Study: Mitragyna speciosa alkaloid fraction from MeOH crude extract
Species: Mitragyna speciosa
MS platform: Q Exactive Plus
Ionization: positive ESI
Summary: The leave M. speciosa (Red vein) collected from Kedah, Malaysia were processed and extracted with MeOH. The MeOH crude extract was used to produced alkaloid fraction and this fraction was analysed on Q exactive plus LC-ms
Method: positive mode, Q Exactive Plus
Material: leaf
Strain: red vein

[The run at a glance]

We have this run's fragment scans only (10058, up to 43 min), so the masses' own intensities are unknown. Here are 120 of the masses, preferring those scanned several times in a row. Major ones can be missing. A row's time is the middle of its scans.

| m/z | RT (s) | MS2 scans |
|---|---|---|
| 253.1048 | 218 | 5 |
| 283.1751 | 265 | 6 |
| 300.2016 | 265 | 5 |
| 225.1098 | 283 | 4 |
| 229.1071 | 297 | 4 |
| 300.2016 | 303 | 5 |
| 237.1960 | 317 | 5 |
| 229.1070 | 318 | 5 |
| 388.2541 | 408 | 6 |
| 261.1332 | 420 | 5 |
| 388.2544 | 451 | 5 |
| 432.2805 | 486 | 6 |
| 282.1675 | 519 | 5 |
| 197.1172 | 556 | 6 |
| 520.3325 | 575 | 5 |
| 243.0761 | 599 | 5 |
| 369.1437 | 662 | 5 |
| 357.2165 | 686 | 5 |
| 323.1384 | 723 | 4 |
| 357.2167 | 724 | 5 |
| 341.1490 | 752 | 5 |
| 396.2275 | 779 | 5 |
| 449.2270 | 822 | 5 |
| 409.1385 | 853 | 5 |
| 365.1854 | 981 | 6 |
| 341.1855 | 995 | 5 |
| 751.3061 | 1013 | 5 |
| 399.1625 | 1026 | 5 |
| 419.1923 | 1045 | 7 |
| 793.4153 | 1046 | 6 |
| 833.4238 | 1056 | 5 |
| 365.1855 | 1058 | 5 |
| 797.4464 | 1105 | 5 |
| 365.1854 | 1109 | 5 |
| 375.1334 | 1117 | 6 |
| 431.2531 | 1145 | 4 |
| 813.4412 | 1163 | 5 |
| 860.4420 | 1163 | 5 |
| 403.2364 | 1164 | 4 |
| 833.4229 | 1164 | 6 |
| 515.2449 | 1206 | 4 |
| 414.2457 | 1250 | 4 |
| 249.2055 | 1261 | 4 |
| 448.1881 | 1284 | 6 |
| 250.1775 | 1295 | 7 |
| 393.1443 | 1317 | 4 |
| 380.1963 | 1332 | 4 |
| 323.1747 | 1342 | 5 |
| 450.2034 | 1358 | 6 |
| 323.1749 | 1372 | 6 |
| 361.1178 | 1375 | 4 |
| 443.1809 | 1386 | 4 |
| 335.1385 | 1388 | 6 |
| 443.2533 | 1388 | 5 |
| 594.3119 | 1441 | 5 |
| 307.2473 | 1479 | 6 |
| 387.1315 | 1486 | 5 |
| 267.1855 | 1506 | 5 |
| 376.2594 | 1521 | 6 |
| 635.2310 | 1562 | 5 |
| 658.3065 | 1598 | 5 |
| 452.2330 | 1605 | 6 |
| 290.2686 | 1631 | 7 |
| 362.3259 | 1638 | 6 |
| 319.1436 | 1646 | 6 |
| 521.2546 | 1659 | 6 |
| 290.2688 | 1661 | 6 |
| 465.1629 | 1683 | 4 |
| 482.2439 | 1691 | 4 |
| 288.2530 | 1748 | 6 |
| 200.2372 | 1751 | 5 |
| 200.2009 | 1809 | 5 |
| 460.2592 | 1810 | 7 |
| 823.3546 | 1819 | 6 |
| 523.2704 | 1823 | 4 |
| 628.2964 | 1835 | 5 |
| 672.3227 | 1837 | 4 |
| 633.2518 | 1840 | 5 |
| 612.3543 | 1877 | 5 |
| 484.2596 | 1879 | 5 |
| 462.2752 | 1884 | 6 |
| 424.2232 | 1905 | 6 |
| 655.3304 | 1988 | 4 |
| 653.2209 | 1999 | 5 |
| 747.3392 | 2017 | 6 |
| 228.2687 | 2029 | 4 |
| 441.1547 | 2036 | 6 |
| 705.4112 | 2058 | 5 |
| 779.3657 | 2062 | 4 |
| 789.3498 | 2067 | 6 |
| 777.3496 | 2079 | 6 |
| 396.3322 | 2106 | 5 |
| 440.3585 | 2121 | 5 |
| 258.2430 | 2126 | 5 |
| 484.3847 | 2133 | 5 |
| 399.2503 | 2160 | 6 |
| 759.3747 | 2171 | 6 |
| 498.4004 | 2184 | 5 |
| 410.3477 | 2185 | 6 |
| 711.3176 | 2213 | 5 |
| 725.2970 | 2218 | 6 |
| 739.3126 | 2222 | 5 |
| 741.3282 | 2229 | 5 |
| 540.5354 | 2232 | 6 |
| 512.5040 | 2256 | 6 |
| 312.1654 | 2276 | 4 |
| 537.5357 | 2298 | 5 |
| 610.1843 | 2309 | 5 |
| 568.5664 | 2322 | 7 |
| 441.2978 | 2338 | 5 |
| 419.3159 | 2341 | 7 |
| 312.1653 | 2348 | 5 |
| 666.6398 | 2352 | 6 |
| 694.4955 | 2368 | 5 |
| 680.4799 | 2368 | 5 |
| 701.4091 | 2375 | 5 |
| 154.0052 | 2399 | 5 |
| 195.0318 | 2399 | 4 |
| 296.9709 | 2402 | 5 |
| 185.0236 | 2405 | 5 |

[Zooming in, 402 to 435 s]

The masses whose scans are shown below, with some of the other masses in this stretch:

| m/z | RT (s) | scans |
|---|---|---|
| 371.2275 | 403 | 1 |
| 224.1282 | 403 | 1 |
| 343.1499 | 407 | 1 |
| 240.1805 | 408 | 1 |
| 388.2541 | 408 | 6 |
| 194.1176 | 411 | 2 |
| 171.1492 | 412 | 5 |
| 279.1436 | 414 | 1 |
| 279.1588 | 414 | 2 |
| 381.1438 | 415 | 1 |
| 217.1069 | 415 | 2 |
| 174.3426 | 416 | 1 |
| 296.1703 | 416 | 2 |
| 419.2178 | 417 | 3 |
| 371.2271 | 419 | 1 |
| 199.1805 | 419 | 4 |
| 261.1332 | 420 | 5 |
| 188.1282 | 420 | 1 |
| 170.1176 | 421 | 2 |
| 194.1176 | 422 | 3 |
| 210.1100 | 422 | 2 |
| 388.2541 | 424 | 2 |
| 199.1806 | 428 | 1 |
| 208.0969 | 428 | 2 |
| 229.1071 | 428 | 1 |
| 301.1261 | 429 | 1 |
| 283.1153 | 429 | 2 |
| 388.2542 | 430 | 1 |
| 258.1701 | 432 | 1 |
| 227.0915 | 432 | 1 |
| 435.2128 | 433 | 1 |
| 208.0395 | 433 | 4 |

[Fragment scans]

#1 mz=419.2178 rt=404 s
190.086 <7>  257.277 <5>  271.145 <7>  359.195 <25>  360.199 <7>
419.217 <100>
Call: Tentative composition C22H31N2O6+. Estimated probability 0.64.
Peaks:
m/z 419.217 C22H31N2O6+ precursor
m/z 359.195 C20H27N2O4+ (C2H4O2 lost)
m/z 271.145 C16H19N2O2+ (C6H12O4 lost)
m/z 190.086 C11H12NO2+

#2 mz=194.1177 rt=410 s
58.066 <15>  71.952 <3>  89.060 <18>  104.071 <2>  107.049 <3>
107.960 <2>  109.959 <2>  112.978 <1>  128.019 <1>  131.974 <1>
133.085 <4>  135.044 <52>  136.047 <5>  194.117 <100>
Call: Ion formula C11H16NO2+; adduct and structure open. Estimated probability 1.00.
Possible structures for C11H16NO2 [M]+ (probability):
(4-carboxyphenyl)methyl-trimethylazanium, C[N+](C)(C)Cc1ccc(C(=O)O)cc1 0.15
other 0.85
Peaks:
m/z 194.117 C11H16NO2+ precursor
m/z 135.044 C8H7O2+ (C3H9N lost)
m/z 107.049 C7H7O+ (C4H9NO lost)
m/z 58.066 C3H8N+ (C8H8O2 lost)

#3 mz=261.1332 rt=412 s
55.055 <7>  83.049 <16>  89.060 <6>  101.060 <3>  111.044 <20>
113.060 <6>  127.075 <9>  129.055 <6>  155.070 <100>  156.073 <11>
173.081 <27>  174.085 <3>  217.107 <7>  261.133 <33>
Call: Likely magnesium adduct ion: MgC12H19N3O2+. Estimated probability 0.65.

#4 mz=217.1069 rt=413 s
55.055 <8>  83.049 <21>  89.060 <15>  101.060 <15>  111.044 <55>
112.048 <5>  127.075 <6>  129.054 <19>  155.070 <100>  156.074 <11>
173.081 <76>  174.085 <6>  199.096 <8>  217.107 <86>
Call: Ion formula C10H17O5+; adduct and structure open. Estimated probability 0.99.
Peaks:
m/z 217.107 C10H17O5+ precursor
m/z 199.096 C10H15O4+ (H2O lost)
m/z 173.081 C8H13O4+ (C2H4O lost)
m/z 155.070 C8H11O3+ (C2H6O2 lost)
m/z 129.054 C6H9O3+ (C4H8O2 lost)
m/z 127.075 C7H11O2+ (C3H6O3 lost)
m/z 111.044 C6H7O2+ (C4H10O3 lost)
m/z 101.060 C5H9O2+ (C5H8O3 lost)
m/z 89.060 C4H9O2+ (C6H8O3 lost)
m/z 83.049 C5H7O+ (C5H10O4 lost)
m/z 55.055 C4H7+ (C6H10O5 lost)

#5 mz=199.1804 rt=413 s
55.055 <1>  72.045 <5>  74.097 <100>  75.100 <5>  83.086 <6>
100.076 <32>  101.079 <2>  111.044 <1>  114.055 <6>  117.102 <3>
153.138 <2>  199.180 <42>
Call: Likely formula C11H22N2O ([M+H]+, ion C11H23N2O+). Estimated probability 0.95.
Possible structures for C11H22N2O [M+H]+ (probability):
3-cyclohexyl-1,1-diethylurea, CCN(CC)C(=O)NC1CCCCC1 0.20
other 0.80
Peaks:
m/z 199.180 C11H23N2O+ precursor
m/z 100.076 C5H10NO+ (C6H13N lost)
m/z 83.086 C6H11+ (C5H12N2O lost)
m/z 74.097 C4H12N+ (C7H11NO lost)
m/z 72.045 C3H6NO+ (C8H17N lost)

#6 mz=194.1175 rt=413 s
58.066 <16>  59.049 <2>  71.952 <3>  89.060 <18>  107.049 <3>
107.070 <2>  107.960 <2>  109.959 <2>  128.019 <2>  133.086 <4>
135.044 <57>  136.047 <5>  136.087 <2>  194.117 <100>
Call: Ion formula C11H16NO2+; adduct and structure open. Estimated probability 1.00.
Possible structures for C11H16NO2 [M]+ (probability):
(4-carboxyphenyl)methyl-trimethylazanium, C[N+](C)(C)Cc1ccc(C(=O)O)cc1 0.15
other 0.85
Peaks:
m/z 194.117 C11H16NO2+ precursor
m/z 135.044 C8H7O2+ (C3H9N lost)
m/z 107.049 C7H7O+ (C4H9NO lost)
m/z 58.066 C3H8N+ (C8H8O2 lost)

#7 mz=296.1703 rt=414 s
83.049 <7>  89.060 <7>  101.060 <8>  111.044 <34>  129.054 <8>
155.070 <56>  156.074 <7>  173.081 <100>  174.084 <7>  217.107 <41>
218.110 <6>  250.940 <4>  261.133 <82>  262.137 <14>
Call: Ion formula C12H26NO7+; adduct and structure open. Estimated probability 0.99.
Peaks:
m/z 261.133 C12H21O6+ (H2O + NH3 lost)
m/z 217.107 C10H17O5+
m/z 155.070 C8H11O3+
m/z 129.054 C6H9O3+
m/z 111.044 C6H7O2+
m/z 101.060 C5H9O2+ (C7H17NO5 lost)
m/z 89.060 C4H9O2+
m/z 83.049 C5H7O+

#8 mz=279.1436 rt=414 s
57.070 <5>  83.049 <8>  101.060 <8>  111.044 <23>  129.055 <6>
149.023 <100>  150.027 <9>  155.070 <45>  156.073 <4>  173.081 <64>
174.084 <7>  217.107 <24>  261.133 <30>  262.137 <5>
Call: [M+H]+ of C12H22O7; a weak lead is O=C(CCCCC(=O)OCCOCCO)OCCO or something close to it. Estimated probability 0.52.
Possible structures for C12H22O7 [M+H]+ (probability):
O=C(CCCCC(=O)OCCOCCO)OCCO 0.27
6-[2-[2-(2-hydroxyethoxy)ethoxy]ethoxy]-6-oxohexanoic acid, O=C(O)CCCCC(=O)OCCOCCOCCO 0.03
other 0.70
Peaks:
m/z 261.133 C12H21O6+ (H2O lost)
m/z 217.107 C10H17O5+ (C2H6O2 lost)
m/z 173.081 C8H13O4+ (C4H10O3 lost)
m/z 149.023 C8H5O3+
m/z 129.055 C6H9O3+ (C6H14O4 lost)
m/z 111.044 C6H7O2+
m/z 101.060 C5H9O2+ (C7H14O5 lost)
m/z 83.049 C5H7O+ (C7H16O6 lost)
m/z 57.070 C4H9+

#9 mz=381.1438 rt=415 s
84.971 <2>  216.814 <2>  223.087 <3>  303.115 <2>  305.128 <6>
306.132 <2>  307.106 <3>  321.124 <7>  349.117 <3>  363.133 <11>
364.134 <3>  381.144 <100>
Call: Likely formula C21H20N2O5 ([M+H]+, ion C21H21N2O5+). Estimated probability 0.93.
Possible structures for C21H20N2O5 [M+H]+ (probability):
CCC(O)(C(=O)OC)c1cc2n(c(=O)c1CO)Cc1cc3ccccc3nc1-2 0.09
COC(=O)C1=COC(C)C(CO)C1C(=O)c1nccc2c1[nH]c1ccccc12 (in silico) 0.05
CCC(O)(C=O)c1cc2n(c(=O)c1COC)Cc1cc3c(O)cccc3nc1-2 0.03
other 0.83
Peaks:
m/z 381.144 C21H21N2O5+ precursor
m/z 363.133 C21H19N2O4+ (H2O lost)
m/z 349.117 C20H17N2O4+ (CH4O lost)
m/z 321.124 C19H17N2O3+ (C2H4O2 lost)
m/z 305.128 C19H17N2O2+ (C2H4O3 lost)
m/z 223.087 C14H11N2O+ (C7H10O4 lost)

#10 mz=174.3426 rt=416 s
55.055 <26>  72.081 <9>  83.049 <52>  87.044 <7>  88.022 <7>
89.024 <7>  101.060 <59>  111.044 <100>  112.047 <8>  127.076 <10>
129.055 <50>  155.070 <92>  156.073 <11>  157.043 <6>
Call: No confident formula. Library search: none.

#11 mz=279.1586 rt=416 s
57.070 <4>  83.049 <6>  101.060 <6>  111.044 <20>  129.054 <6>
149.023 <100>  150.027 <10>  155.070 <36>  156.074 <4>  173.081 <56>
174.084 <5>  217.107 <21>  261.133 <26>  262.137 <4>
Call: [M+H]+ of C16H22O4; a weak lead is Dibutyl phthalate, CCCCOC(=O)c1ccccc1C(=O)OCCCC or something close to it. Estimated probability 0.51.
Possible structures for C16H22O4 [M+H]+ (probability):
Dibutyl phthalate, CCCCOC(=O)c1ccccc1C(=O)OCCCC 0.30
Octyl hydrogen phthalate, CCCCCCCCOC(=O)c1ccccc1C(=O)O 0.07
Butyl isobutyl phthalate, CCCCOC(=O)c1ccccc1C(=O)OCC(C)C 0.04
Diisobutyl phthalate, CC(C)COC(=O)c1ccccc1C(=O)OCC(C)C 0.03
other 0.56
Peaks:
m/z 173.081 C8H13O4+ (C8H10 lost)
m/z 155.070 C8H11O3+ (C8H12O lost)
m/z 149.023 C8H5O3+ (C8H18O lost)
m/z 129.054 C6H9O3+ (C10H14O lost)
m/z 111.044 C6H7O2+ (C10H16O2 lost)
m/z 101.060 C5H9O2+ (C11H14O2 lost)
m/z 83.049 C5H7O+ (C11H16O3 lost)
m/z 57.070 C4H9+

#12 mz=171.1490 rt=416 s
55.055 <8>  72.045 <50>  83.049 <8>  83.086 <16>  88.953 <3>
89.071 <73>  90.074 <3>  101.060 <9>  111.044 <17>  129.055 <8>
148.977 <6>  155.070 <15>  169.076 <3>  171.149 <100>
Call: [M+H]+ of C9H18N2O; a weak lead is 3-Cyclohexyl-1,1-dimethylurea, CN(C)C(=O)NC1CCCCC1 or something close to it. Estimated probability 0.54.
Possible structures for C9H18N2O [M+H]+ (probability):
3-Cyclohexyl-1,1-dimethylurea, CN(C)C(=O)NC1CCCCC1 0.39
other 0.61
Peaks:
m/z 171.149 C9H19N2O+ precursor
m/z 89.071 C3H9N2O+ (C6H10 lost)
m/z 83.086 C6H11+ (C3H8N2O lost)
m/z 83.049 C5H7O+ (C4H12N2 lost)
m/z 72.045 C3H6NO+ (C6H13N lost)
m/z 55.055 C4H7+ (C5H12N2O lost)

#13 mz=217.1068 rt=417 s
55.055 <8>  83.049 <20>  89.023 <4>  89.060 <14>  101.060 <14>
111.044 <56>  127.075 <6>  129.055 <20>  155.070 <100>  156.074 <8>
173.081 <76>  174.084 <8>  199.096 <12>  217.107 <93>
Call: Ion formula C10H17O5+; adduct and structure open. Estimated probability 0.99.
Peaks:
m/z 217.107 C10H17O5+ precursor
m/z 199.096 C10H15O4+ (H2O lost)
m/z 173.081 C8H13O4+ (C2H4O lost)
m/z 155.070 C8H11O3+ (C2H6O2 lost)
m/z 129.055 C6H9O3+ (C4H8O2 lost)
m/z 127.075 C7H11O2+ (C3H6O3 lost)
m/z 111.044 C6H7O2+ (C4H10O3 lost)
m/z 101.060 C5H9O2+ (C5H8O3 lost)
m/z 89.060 C4H9O2+ (C6H8O3 lost)
m/z 89.023 C3H5O3+ (C7H12O2 lost)
m/z 83.049 C5H7O+ (C5H10O4 lost)
m/z 55.055 C4H7+ (C6H10O5 lost)

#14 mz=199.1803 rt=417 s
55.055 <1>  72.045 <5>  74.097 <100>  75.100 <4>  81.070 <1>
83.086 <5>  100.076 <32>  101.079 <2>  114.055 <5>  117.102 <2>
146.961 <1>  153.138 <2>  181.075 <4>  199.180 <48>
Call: Likely formula C11H22N2O ([M+H]+, ion C11H23N2O+). Estimated probability 0.95.
Possible structures for C11H22N2O [M+H]+ (probability):
3-cyclohexyl-1,1-diethylurea, CCN(CC)C(=O)NC1CCCCC1 0.20
other 0.80
Peaks:
m/z 199.180 C11H23N2O+ precursor
m/z 100.076 C5H10NO+ (C6H13N lost)
m/z 83.086 C6H11+ (C5H12N2O lost)
m/z 74.097 C4H12N+ (C7H11NO lost)
m/z 72.045 C3H6NO+ (C8H17N lost)

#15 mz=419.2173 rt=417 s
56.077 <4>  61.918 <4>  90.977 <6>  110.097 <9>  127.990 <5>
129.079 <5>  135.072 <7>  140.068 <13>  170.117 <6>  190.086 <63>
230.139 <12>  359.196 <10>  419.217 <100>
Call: Losses from the precursor: C2H4O2 to 359.196. Low-mass fragments fit 110.097 C7H12N+. No confident formula. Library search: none.

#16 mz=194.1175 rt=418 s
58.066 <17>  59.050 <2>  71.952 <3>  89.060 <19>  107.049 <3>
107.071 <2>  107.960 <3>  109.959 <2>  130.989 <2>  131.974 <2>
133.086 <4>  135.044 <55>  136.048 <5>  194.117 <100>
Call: Ion formula C11H16NO2+; adduct and structure open. Estimated probability 1.00.
Possible structures for C11H16NO2 [M]+ (probability):
(4-carboxyphenyl)methyl-trimethylazanium, C[N+](C)(C)Cc1ccc(C(=O)O)cc1 0.15
other 0.85
Peaks:
m/z 194.117 C11H16NO2+ precursor
m/z 135.044 C8H7O2+ (C3H9N lost)
m/z 107.049 C7H7O+ (C4H9NO lost)
m/z 58.066 C3H8N+ (C8H8O2 lost)

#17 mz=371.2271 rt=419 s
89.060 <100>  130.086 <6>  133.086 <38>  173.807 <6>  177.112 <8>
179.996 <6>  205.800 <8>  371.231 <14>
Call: C16H34O9, seen as [M+H]+; assigned to Octaethylene glycol, OCCOCCOCCOCCOCCOCCOCCOCCO. Estimated probability 0.90.
Possible structures for C16H34O9 [M+H]+ (probability):
Octaethylene glycol, OCCOCCOCCOCCOCCOCCOCCOCCO 0.90
other 0.10
Peaks:
m/z 371.231 C16H35O9+ precursor
m/z 177.112 C8H17O4+ (C8H18O5 lost)
m/z 133.086 C6H13O3+
m/z 89.060 C4H9O2+

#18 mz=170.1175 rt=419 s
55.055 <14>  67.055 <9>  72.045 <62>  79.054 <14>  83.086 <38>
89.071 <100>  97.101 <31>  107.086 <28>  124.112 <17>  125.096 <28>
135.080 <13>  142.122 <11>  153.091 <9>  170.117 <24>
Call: Ion formula C9H16NO2+; adduct and structure open. Estimated probability 1.00.
Peaks:
m/z 170.117 C9H16NO2+ precursor
m/z 153.091 C9H13O2+ (NH3 lost)
m/z 142.122 C8H16NO+ (CO lost)
m/z 135.080 C9H11O+ (H2O + NH3 lost)
m/z 125.096 C8H13O+ (CH3NO lost)
m/z 124.112 C8H14N+ (CH2O2 lost)
m/z 107.086 C8H11+ (CH5NO2 lost)
m/z 97.101 C7H13+ (C2H3NO2 lost)
m/z 83.086 C6H11+ (C3H5NO2 lost)
m/z 79.054 C6H7+ (C3H9NO2 lost)
m/z 72.045 C3H6NO+ (C6H10O lost)
m/z 67.055 C5H7+ (C4H9NO2 lost)
m/z 55.055 C4H7+ (C5H9NO2 lost)

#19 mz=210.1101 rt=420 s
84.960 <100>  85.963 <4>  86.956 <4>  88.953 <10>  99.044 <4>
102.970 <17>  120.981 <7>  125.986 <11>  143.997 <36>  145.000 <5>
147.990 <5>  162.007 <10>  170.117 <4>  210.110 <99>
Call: Ion formula C9H17NNaO3+; adduct and structure open. Another ion of the same compound would help confirm this. Some main peaks are unassigned, so the spectrum may be mixed.

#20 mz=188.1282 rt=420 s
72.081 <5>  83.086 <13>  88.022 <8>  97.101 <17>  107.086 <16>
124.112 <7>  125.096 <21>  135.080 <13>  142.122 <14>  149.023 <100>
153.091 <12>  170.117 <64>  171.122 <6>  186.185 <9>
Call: Likely formula C9H17NO3 ([M+H]+, ion C9H18NO3+). Estimated probability 0.91.
Possible structures for C9H17NO3 [M+H]+ (probability):
9-amino-9-oxononanoic acid, NC(=O)CCCCCCCC(=O)O 0.52
8-amino-7-oxononanoic acid, CC(N)C(=O)CCCCCC(=O)O 0.07
8-amino-2-methyl-8-oxooctanoic acid, CC(CCCCCC(N)=O)C(=O)O 0.05
other 0.36
Peaks:
m/z 170.117 C9H16NO2+ (H2O lost)
m/z 153.091 C9H13O2+ (H2O + NH3 lost)
m/z 142.122 C8H16NO+ (CH2O2 lost)
m/z 135.080 C9H11O+ (2 H2O + NH3 lost)
m/z 125.096 C8H13O+ (CH5NO2 lost)
m/z 124.112 C8H14N+ (CH2O2 + H2O lost)
m/z 107.086 C8H11+
m/z 97.101 C7H13+ (C2H5NO3 lost)
m/z 83.086 C6H11+ (C3H7NO3 lost)
m/z 72.081 C4H10N+ (C5H8O3 lost)

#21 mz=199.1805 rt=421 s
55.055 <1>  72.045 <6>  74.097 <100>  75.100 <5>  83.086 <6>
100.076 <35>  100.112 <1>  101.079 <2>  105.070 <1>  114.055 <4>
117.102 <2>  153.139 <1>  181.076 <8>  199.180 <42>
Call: Likely formula C11H22N2O ([M+H]+, ion C11H23N2O+). Estimated probability 0.95. Class: Organic carbonic acids and derivatives.
Possible structures for C11H22N2O [M+H]+ (probability):
3-cyclohexyl-1,1-diethylurea, CCN(CC)C(=O)NC1CCCCC1 0.20
other 0.80
Peaks:
m/z 199.180 C11H23N2O+ precursor
m/z 100.076 C5H10NO+ (C6H13N lost)
m/z 83.086 C6H11+ (C5H12N2O lost)
m/z 74.097 C4H12N+ (C7H11NO lost)
m/z 72.045 C3H6NO+ (C8H17N lost)

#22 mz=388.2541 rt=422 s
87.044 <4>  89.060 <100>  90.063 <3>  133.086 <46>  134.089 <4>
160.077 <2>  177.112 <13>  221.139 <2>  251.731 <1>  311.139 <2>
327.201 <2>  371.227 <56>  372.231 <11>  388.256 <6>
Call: C16H34O9, seen as [M+NH4]+; assigned to Octaethylene glycol, OCCOCCOCCOCCOCCOCCOCCOCCO. Estimated probability 0.91.
Possible structures for C16H34O9 [M+NH4]+ (probability):
Octaethylene glycol, OCCOCCOCCOCCOCCOCCOCCOCCO 0.91
other 0.09
Peaks:
m/z 388.256 C16H38NO9+ precursor
m/z 371.227 C16H35O9+ (NH3 lost)
m/z 177.112 C8H17O4+
m/z 133.086 C6H13O3+
m/z 89.060 C4H9O2+
m/z 87.044 C4H7O2+

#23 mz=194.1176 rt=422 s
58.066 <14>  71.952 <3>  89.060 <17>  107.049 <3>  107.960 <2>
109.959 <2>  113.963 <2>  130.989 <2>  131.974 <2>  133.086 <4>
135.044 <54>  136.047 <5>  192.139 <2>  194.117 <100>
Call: Ion formula C11H16NO2+; adduct and structure open. Estimated probability 1.00.
Possible structures for C11H16NO2 [M]+ (probability):
(4-carboxyphenyl)methyl-trimethylazanium, C[N+](C)(C)Cc1ccc(C(=O)O)cc1 0.15
other 0.85
Peaks:
m/z 194.117 C11H16NO2+ precursor
m/z 135.044 C8H7O2+ (C3H9N lost)
m/z 107.049 C7H7O+ (C4H9NO lost)
m/z 58.066 C3H8N+ (C8H8O2 lost)

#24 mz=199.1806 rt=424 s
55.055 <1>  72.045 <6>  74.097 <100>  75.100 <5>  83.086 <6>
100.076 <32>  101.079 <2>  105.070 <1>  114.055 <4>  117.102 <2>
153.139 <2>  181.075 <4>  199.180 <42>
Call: Likely formula C11H22N2O ([M+H]+, ion C11H23N2O+). Estimated probability 0.95. Class: Organic carbonic acids and derivatives.
Possible structures for C11H22N2O [M+H]+ (probability):
3-cyclohexyl-1,1-diethylurea, CCN(CC)C(=O)NC1CCCCC1 0.20
other 0.80
Peaks:
m/z 199.180 C11H23N2O+ precursor
m/z 100.076 C5H10NO+ (C6H13N lost)
m/z 83.086 C6H11+ (C5H12N2O lost)
m/z 74.097 C4H12N+ (C7H11NO lost)
m/z 72.045 C3H6NO+ (C8H17N lost)

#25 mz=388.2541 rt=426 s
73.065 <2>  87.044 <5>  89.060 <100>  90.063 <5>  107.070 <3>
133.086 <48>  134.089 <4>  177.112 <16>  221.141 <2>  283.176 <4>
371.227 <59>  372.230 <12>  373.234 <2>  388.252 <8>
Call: C16H34O9, seen as [M+NH4]+; assigned to Octaethylene glycol, OCCOCCOCCOCCOCCOCCOCCOCCO. Estimated probability 0.91.
Possible structures for C16H34O9 [M+NH4]+ (probability):
Octaethylene glycol, OCCOCCOCCOCCOCCOCCOCCOCCO 0.91
other 0.09
Peaks:
m/z 388.252 C16H38NO9+ precursor
m/z 371.227 C16H35O9+ (NH3 lost)
m/z 283.176 C12H27O7+ (C4H11NO2 lost)
m/z 177.112 C8H17O4+
m/z 133.086 C6H13O3+
m/z 89.060 C4H9O2+
m/z 87.044 C4H7O2+

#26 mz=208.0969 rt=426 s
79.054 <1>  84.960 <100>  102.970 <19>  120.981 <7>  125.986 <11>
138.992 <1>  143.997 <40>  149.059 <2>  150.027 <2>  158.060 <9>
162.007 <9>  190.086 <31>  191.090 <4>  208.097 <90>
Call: Tentative composition C11H14NO3+. This spectrum alone may not be enough to confirm it. Some main peaks are unassigned, so the spectrum may be mixed.

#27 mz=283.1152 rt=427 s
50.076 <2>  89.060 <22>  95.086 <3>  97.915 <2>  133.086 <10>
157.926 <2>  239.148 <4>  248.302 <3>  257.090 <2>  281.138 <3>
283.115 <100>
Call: Low-mass fragments fit 95.086 C7H11+, 89.060 C4H9O2+. Commonly read as 89.060 (polyethylene glycol unit), though other structures fit. No confident formula. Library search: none.

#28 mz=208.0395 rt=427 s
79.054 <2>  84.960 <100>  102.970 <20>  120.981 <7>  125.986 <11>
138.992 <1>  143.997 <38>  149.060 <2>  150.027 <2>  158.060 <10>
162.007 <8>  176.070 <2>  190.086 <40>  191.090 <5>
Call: Likely calcium adduct ion: CaC7H10N3O2+. Estimated probability 0.80.

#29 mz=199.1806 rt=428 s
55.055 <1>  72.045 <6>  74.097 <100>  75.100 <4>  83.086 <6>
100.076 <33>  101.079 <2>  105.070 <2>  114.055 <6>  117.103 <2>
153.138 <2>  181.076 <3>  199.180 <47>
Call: Likely formula C11H22N2O ([M+H]+, ion C11H23N2O+). Estimated probability 0.95. Class: Organic carbonic acids and derivatives.
Possible structures for C11H22N2O [M+H]+ (probability):
3-cyclohexyl-1,1-diethylurea, CCN(CC)C(=O)NC1CCCCC1 0.20
other 0.80
Peaks:
m/z 199.180 C11H23N2O+ precursor
m/z 100.076 C5H10NO+ (C6H13N lost)
m/z 83.086 C6H11+ (C5H12N2O lost)
m/z 74.097 C4H12N+ (C7H11NO lost)
m/z 72.045 C3H6NO+ (C8H17N lost)

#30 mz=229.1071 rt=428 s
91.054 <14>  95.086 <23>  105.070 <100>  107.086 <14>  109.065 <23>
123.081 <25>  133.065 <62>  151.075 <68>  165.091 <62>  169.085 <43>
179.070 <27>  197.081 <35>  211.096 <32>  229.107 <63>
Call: Likely formula C11H16O5 ([M+H]+, ion C11H17O5+). Estimated probability 0.96.
Possible structures for C11H16O5 [M+H]+ (probability):
COC(=O)C1C(=O)OCC2C(C)CC(O)C12 0.04
COC1OC2(C)C(O)CC3C1COC(=O)C32 0.04
COC(=O)C1COC(=O)C2C(C)C(O)CC12 0.03
other 0.89
Peaks:
m/z 229.107 C11H17O5+ precursor
m/z 211.096 C11H15O4+ (H2O lost)
m/z 197.081 C10H13O4+ (CH4O lost)
m/z 179.070 C10H11O3+
m/z 169.085 C9H13O3+ (C2H4O2 lost)
m/z 165.091 C10H13O2+ (CH2O2 + H2O lost)
m/z 151.075 C9H11O2+ (C2H6O3 lost)
m/z 133.065 C9H9O+
m/z 123.081 C8H11O+ (C3H6O4 lost)
m/z 109.065 C7H9O+ (C4H8O4 lost)
m/z 107.086 C8H11+ (C3H6O5 lost)
m/z 105.070 C8H9+ (C3H8O5 lost)
m/z 95.086 C7H11+ (C4H6O5 lost)
m/z 91.054 C7H7+ (C4H10O5 lost)

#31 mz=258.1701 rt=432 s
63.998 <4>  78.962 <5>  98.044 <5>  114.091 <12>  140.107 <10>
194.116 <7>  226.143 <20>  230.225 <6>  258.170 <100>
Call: Tentative composition C13H24NO4+. Estimated probability 0.61.
Peaks:
m/z 258.170 C13H24NO4+ precursor
m/z 226.143 C12H20NO3+ (CH4O lost)
m/z 140.107 C8H14NO+ (C5H10O3 lost)
m/z 114.091 C6H12NO+ (C7H12O3 lost)

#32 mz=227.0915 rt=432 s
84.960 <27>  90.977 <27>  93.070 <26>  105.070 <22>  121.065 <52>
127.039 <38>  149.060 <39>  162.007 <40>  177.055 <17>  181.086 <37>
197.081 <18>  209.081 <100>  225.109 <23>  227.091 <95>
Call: Likely formula C11H14O5 ([M+H]+, ion C11H15O5+). Estimated probability 0.94.
Possible structures for C11H14O5 [M+H]+ (probability):
COC(=O)C1=COC(O)C2C1CC1OC12C 0.08
Genipin, COC(=O)C1=COC(O)C2C(CO)=CCC12 0.04
other 0.88
Peaks:
m/z 227.091 C11H15O5+ precursor
m/z 209.081 C11H13O4+ (H2O lost)
m/z 197.081 C10H13O4+ (CH2O lost)
m/z 181.086 C10H13O3+ (CH2O2 lost)
m/z 177.055 C10H9O3+
m/z 149.060 C9H9O2+ (C2H6O3 lost)
m/z 127.039 C6H7O3+ (C5H8O2 lost)
m/z 121.065 C8H9O+ (C3H6O4 lost)
m/z 105.070 C8H9+ (C3H6O5 lost)
m/z 93.070 C7H9+ (C4H6O5 lost)

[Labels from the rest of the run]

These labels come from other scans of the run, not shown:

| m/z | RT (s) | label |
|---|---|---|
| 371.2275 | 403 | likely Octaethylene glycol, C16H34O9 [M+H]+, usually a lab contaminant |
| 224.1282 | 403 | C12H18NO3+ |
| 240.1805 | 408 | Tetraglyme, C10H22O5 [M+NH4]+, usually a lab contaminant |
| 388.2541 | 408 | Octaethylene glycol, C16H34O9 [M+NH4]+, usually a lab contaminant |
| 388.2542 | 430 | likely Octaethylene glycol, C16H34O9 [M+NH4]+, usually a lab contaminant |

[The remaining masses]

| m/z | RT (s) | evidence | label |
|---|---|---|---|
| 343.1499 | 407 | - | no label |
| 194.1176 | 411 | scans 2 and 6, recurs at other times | C11H16NO2+ (perhaps background, or a peak's tail) |
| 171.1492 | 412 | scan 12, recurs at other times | tentatively 3-Cyclohexyl-1,1-dimethylurea or an isomer, C9H18N2O [M+H]+ (perhaps background, or a peak's tail) |
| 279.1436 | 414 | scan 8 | tentatively O=C(CCCCC(=O)OCCOCCO)OCCO or an isomer, C12H22O7 [M+H]+, usually a lab contaminant |
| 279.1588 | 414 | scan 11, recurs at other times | tentatively Dibutyl phthalate or an isomer, C16H22O4 [M+H]+, usually a lab contaminant (perhaps background, or a peak's tail) |
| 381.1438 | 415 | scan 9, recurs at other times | probably C21H20N2O5 [M+H]+ (perhaps background, or a peak's tail) |
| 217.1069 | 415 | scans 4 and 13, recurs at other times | C10H17O5+ (perhaps background, or a peak's tail) |
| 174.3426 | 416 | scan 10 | no label |
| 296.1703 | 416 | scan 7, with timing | probably [M+NH4]+ of the molecule that gives 279.1436 (tentatively O=C(CCCCC(=O)OCCOCCO)OCCO or an isomer), usually a lab contaminant |
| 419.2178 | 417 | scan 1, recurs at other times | tentatively C22H31N2O6+ (perhaps background, or a peak's tail) |
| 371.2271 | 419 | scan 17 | Octaethylene glycol, C16H34O9 [M+H]+, usually a lab contaminant |
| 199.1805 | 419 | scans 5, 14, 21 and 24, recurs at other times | probably C11H22N2O [M+H]+ (perhaps background, or a peak's tail) |
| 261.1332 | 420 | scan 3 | probably a magnesium adduct ion |
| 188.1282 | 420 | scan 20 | probably C9H17NO3 [M+H]+ |
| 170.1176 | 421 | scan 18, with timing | probably [M+H-H2O]+ of the molecule that gives 188.1282 (C9H17NO3) |
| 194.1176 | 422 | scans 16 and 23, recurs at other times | C11H16NO2+ (perhaps background, or a peak's tail) |
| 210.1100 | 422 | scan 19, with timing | probably [M+Na]+ of the molecule that gives 188.1282 (C9H17NO3) |
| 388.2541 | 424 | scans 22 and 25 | Octaethylene glycol, C16H34O9 [M+NH4]+, usually a lab contaminant |
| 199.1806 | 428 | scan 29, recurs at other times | probably C11H22N2O [M+H]+ (perhaps background, or a peak's tail) |
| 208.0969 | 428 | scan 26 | tentatively C11H14NO3+ (the spectrum may be mixed) |
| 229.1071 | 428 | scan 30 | probably C11H16O5 [M+H]+ |
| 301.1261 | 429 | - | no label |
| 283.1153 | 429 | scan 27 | no label |
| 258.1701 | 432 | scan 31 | tentatively C13H24NO4+ |
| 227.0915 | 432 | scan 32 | probably C11H14O5 [M+H]+ |
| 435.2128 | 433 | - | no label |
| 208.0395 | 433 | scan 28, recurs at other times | probably a calcium adduct ion (perhaps background, or a peak's tail) |

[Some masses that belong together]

- At 414 s, 2 masses probably come from one molecule, tentatively O=C(CCCCC(=O)OCCOCCO)OCCO or an isomer (C12H22O7), usually a lab contaminant: 279.1436 [M+H]+ and 296.1703 [M+NH4]+.
- At 420 s, 3 masses probably come from one molecule, C9H17NO3: 188.1282 [M+H]+, 210.1100 [M+Na]+ and 170.1176 [M+H-H2O]+.